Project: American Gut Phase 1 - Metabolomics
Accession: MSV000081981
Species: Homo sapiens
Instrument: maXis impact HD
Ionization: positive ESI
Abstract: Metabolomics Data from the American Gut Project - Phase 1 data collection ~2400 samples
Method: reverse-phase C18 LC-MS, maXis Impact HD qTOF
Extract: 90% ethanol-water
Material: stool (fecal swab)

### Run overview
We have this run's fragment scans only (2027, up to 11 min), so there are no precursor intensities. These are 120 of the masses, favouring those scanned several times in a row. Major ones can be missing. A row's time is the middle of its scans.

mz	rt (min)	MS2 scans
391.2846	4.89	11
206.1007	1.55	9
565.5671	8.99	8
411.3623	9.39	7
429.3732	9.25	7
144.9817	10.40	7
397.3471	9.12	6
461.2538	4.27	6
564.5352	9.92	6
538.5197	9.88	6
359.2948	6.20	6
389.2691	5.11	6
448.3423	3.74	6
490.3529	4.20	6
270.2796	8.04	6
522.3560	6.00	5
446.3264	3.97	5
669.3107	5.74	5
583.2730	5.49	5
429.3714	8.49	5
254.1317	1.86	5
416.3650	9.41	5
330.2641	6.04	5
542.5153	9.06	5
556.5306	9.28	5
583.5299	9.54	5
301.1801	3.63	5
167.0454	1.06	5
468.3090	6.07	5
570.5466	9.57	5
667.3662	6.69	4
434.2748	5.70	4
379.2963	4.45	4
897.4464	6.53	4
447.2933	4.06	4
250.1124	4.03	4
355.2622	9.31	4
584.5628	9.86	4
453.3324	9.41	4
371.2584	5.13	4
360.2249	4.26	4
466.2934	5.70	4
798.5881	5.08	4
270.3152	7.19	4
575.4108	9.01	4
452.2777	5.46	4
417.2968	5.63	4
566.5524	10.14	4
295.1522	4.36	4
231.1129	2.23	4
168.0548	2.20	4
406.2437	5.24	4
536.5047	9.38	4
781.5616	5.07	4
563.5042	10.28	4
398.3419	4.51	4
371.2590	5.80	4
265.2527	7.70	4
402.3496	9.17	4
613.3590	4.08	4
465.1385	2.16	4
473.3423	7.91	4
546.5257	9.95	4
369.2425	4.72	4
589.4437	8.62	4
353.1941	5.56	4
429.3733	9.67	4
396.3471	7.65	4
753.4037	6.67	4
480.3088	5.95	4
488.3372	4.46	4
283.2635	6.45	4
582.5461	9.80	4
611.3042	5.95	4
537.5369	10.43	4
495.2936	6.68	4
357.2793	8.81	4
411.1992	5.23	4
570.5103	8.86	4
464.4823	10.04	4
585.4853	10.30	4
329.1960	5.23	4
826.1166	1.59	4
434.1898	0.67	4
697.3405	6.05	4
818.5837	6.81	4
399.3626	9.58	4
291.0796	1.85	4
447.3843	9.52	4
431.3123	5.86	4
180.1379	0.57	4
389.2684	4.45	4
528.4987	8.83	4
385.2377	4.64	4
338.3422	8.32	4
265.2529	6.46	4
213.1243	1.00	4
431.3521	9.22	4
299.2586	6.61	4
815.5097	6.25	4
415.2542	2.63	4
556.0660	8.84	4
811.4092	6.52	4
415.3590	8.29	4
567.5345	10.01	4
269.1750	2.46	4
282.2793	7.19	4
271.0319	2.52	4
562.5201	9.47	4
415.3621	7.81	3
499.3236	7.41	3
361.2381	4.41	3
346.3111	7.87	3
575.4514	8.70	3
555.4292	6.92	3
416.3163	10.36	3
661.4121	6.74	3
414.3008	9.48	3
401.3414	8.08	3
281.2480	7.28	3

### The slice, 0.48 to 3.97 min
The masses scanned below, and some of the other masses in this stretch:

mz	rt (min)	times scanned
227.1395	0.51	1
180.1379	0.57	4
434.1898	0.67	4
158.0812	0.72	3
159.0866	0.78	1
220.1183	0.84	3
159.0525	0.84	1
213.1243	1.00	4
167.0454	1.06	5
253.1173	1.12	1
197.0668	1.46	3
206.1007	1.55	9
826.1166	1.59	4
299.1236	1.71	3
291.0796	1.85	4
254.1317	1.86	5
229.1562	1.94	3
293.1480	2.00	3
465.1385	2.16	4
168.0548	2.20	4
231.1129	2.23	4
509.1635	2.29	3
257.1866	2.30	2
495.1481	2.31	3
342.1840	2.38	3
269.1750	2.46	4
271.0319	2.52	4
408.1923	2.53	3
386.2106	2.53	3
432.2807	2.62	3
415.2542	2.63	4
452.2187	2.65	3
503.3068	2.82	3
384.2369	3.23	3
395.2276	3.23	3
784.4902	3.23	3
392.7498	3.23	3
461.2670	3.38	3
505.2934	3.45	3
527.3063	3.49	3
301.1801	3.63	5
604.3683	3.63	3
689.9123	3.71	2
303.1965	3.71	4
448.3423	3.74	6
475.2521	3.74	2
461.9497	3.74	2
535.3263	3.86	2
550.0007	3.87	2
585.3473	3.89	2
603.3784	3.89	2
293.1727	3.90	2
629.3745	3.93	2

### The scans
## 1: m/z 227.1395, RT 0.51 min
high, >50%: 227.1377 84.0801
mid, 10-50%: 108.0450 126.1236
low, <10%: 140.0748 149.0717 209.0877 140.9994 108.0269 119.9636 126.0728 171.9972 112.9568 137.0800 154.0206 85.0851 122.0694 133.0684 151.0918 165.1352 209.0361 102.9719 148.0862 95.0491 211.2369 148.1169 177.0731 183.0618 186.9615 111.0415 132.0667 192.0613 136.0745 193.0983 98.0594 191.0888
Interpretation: Tentative composition C11H19N2O3+.

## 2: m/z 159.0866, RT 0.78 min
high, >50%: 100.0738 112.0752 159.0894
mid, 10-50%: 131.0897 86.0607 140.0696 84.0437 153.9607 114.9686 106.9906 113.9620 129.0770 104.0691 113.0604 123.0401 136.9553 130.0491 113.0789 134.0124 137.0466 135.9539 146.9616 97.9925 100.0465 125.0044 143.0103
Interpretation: Mass differences fit CH2O to 129.0770. Small ions: 130.0491 C5H8NO3+, 84.0437 C4H6NO+. Possible markers: 84.0437 (glutamate or glutamine fragment).

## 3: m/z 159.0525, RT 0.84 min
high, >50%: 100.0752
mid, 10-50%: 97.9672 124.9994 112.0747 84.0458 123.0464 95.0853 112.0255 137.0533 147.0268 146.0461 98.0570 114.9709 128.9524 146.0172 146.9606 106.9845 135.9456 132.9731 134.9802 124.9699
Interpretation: Small ions: 146.0461 C6H4N5+.

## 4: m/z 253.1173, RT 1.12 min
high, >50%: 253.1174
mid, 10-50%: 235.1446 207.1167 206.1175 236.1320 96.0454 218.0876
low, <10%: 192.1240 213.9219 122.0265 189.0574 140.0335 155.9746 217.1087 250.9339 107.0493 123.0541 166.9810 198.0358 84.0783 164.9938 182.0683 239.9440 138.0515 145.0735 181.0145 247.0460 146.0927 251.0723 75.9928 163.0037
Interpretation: Small ions: 140.0335 C6H6NO3+, 107.0493 C7H7O+.

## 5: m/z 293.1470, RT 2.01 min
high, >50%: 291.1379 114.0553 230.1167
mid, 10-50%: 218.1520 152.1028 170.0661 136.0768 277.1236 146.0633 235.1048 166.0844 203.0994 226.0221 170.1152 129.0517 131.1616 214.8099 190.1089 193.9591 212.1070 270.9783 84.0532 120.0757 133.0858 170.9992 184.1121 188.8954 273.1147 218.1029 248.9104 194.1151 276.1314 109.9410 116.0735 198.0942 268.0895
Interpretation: Small ions: 133.0858 C6H13O3+, 114.0553 C5H8NO2+. Possible markers: 133.0858 (polyethylene glycol unit).

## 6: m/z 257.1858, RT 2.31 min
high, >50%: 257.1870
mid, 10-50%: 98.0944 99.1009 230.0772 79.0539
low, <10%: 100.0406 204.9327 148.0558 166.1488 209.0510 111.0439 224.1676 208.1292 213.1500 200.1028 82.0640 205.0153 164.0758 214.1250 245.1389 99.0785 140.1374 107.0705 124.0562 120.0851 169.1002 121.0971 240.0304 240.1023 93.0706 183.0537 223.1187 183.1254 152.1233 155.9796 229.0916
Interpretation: The ion is C13H25N2O3+. A better scan would help confirm this.

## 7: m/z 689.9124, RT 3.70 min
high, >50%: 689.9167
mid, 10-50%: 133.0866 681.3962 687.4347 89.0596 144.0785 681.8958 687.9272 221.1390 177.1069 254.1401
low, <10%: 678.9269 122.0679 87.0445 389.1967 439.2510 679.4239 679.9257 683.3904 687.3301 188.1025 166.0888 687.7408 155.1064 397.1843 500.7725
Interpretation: Small ions: 155.1064 C9H15O2+, 89.0596 C4H9O2+, 87.0445 C4H7O2+. Possible markers: 89.0596 (polyethylene glycol unit).

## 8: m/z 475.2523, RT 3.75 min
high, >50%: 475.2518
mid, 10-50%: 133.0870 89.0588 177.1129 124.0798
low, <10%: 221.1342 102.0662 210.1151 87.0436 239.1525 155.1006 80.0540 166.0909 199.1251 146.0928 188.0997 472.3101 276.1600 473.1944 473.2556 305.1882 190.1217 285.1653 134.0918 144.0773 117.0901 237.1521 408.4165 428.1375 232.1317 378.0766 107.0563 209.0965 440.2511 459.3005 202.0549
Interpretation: Tentative composition C21H40NaO10+. Another ion of the same compound would help confirm this.

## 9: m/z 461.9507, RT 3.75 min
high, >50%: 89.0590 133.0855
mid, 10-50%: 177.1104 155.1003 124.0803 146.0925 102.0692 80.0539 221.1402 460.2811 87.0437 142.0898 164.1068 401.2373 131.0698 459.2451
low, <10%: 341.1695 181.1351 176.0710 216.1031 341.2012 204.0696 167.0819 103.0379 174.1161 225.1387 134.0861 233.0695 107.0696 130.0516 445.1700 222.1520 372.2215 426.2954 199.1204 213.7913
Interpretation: Small ions: 164.1068 C10H14NO+, 146.0925 C5H12N3O2+, 133.0855 C6H13O3+, 131.0698 C6H11O3+, 107.0696 C4H11O3+, 89.0590 C4H9O2+, 87.0437 C4H7O2+. Possible markers: 133.0855 (polyethylene glycol unit), 89.0590 (polyethylene glycol unit).

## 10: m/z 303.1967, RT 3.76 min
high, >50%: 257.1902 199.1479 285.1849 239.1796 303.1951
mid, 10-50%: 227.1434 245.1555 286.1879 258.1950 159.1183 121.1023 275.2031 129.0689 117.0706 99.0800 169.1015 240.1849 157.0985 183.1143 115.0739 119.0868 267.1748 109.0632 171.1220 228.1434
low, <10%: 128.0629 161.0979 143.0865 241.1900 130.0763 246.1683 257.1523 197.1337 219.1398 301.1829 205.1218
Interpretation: Tentative composition C19H27O3+. A better scan would help confirm this.
Assigned peaks: 99.0800 = C6H11O+ | 117.0706 = C9H9+ | 129.0689 = C10H9+ | 169.1015 = C13H13+ | 199.1479 = C15H19+ | 205.1218 = C13H17O2+ (loss of C6H10O) | 227.1434 = C16H19O+ (loss of C3H8O2) | 239.1796 = C18H23+ (loss of CH2O2 + H2O) | 257.1523 = C17H21O2+ (loss of C2H6O) | 257.1902 = C18H25O+ (loss of CH2O2) | 267.1748 = C19H23O+ (loss of 2 H2O) | 285.1849 = C19H25O2+ (loss of H2O) | 303.1951 = C19H27O3+ (precursor)

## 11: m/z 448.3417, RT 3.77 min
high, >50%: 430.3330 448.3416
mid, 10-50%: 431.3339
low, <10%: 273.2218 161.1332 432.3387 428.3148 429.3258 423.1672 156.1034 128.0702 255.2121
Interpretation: The ion is C27H46NO4+.

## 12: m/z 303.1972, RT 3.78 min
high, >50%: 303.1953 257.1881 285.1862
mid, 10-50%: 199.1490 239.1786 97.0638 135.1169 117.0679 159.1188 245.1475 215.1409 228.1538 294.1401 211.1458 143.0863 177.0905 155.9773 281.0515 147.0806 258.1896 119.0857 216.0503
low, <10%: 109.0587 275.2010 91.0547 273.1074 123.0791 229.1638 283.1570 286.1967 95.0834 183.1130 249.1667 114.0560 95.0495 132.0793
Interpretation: Mass differences fit H2O to 285.1862, CO to 275.2010. Small ions: 135.1169 C10H15+, 119.0857 C9H11+, 95.0495 C6H7O+, 91.0547 C7H7+.

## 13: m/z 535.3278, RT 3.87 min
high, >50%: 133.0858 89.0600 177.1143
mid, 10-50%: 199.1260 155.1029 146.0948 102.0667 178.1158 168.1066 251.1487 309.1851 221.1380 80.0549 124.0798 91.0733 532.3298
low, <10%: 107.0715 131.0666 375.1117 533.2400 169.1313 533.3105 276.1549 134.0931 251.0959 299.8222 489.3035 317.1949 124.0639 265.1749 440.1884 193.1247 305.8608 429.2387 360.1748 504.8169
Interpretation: Tentative composition C30H47O8+. A better scan would help confirm this.

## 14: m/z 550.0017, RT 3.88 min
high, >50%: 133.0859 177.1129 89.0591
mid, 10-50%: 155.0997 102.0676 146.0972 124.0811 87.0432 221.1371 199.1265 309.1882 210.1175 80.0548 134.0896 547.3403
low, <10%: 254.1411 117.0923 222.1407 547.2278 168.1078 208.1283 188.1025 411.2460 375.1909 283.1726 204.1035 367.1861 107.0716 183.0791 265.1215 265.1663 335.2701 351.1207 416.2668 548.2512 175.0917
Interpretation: Small ions: 133.0859 C6H13O3+, 89.0591 C4H9O2+. Possible markers: 133.0859 (polyethylene glycol unit), 89.0591 (polyethylene glycol unit).

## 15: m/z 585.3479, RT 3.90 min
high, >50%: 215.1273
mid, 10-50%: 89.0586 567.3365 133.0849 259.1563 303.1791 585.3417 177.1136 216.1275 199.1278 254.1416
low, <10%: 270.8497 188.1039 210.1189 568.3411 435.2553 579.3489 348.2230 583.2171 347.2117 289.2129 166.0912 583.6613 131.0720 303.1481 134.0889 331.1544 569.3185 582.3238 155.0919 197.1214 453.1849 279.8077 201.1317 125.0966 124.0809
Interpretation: Tentative composition C27H53O13+. A better scan would help confirm this.
Structure candidates for C27H52O13 [M+H]+, most likely first: 0.24 C#CCOCCOCCOCCOCCOCCOCCOCCOCCOCCOCCOCCOCCO | 0.76 other
Assigned peaks: 89.0586 = C4H9O2+ | 125.0966 = C8H13O+ | 133.0849 = C6H13O3+ | 215.1273 = C11H19O4+ | 303.1791 = C15H27O6+ | 567.3365 = C27H51O12+ (loss of H2O) | 585.3417 = C27H53O13+ (precursor)

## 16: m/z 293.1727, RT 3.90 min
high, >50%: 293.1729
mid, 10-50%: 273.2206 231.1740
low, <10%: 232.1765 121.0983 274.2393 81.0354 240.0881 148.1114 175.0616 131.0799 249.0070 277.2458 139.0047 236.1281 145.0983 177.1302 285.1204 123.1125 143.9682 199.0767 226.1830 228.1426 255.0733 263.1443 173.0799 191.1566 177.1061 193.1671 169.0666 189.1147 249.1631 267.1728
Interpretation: The ion is C15H26NaO4+. Another ion of the same compound would help confirm this.

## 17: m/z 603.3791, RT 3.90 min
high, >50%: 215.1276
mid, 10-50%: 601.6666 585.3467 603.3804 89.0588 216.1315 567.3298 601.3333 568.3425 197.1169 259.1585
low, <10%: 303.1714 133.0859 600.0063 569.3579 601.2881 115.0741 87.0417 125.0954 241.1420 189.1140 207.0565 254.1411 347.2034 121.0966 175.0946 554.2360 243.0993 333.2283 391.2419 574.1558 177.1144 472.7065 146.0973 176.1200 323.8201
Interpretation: Mass differences fit H2O + NH3 to 568.3425. Small ions: 133.0859 C6H13O3+.

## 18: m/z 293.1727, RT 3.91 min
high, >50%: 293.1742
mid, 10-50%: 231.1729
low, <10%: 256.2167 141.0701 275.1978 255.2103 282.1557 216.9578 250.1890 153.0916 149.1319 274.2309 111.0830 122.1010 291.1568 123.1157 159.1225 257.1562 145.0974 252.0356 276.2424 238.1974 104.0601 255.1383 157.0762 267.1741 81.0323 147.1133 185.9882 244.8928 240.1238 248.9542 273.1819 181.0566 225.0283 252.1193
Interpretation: Mass differences fit C6H10O4 to 147.1133. Small ions: 157.0762 C10H9N2+, 149.1319 C11H17+, 145.0974 C6H13N2O2+.

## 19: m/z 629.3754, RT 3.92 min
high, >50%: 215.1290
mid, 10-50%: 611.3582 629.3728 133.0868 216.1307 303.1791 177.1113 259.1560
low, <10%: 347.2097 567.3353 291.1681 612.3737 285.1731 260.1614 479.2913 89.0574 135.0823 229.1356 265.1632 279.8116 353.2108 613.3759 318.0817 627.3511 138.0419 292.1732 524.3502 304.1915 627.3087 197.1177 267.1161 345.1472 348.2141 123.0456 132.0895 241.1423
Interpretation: Tentative composition C29H57O14+. A better scan would help confirm this.

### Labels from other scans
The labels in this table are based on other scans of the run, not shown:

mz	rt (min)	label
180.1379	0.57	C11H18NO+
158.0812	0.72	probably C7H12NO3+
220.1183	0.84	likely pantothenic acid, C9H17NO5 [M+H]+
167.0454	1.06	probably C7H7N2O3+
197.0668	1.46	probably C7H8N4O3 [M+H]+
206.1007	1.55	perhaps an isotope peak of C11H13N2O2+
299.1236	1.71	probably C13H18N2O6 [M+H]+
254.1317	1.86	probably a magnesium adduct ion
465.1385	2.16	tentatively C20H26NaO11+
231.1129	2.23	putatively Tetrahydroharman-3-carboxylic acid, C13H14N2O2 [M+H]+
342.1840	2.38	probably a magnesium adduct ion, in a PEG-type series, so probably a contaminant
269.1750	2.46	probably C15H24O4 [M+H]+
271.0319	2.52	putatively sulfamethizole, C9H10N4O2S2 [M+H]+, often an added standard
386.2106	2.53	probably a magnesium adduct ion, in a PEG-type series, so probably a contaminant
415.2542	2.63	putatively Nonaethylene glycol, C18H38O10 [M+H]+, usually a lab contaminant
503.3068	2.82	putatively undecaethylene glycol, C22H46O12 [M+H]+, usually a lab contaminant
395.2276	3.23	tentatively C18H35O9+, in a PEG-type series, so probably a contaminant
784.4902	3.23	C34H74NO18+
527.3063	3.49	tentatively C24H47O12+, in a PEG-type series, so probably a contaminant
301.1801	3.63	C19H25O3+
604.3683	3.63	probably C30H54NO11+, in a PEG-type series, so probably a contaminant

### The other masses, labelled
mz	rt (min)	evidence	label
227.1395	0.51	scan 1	tentatively C11H19N2O3+
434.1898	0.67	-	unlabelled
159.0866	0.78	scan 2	unlabelled
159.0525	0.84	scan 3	unlabelled
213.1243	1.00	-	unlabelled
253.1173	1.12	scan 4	unlabelled
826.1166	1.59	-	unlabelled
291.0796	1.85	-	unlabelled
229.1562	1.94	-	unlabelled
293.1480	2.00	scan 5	unlabelled
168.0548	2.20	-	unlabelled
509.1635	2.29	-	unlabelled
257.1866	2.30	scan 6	probably C13H25N2O3+
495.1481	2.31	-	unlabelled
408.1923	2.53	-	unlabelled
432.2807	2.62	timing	probably [M+NH4]+ of the molecule that gives 415.2542 (putatively Nonaethylene glycol), usually a lab contaminant
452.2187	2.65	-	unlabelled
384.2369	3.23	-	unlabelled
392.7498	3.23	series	probably an ethoxylated polymer, in a series 44.026 Da apart in neutral mass
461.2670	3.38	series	probably an ethoxylated polymer, in a series 44.026 Da apart in neutral mass
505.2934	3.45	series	probably an ethoxylated polymer, in a series 44.026 Da apart in neutral mass
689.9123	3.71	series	probably an ethoxylated polymer, in a series 44.026 Da apart in neutral mass
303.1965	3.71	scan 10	tentatively C19H27O3+
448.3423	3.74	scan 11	probably C27H46NO4+
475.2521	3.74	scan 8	tentatively C21H40NaO10+
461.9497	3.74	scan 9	unlabelled
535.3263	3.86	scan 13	tentatively C30H47O8+
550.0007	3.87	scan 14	unlabelled
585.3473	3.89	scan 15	tentatively C27H53O13+, in a PEG-type series, so probably a contaminant
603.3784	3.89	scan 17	unlabelled
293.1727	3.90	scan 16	probably C15H26NaO4+
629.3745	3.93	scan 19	tentatively C29H57O14+, in a PEG-type series, so probably a contaminant

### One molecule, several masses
- At 2.63 min, 2 masses probably come from one molecule, putatively Nonaethylene glycol (C18H38O10), usually a lab contaminant: 415.2542 [M+H]+ and 432.2807 [M+NH4]+.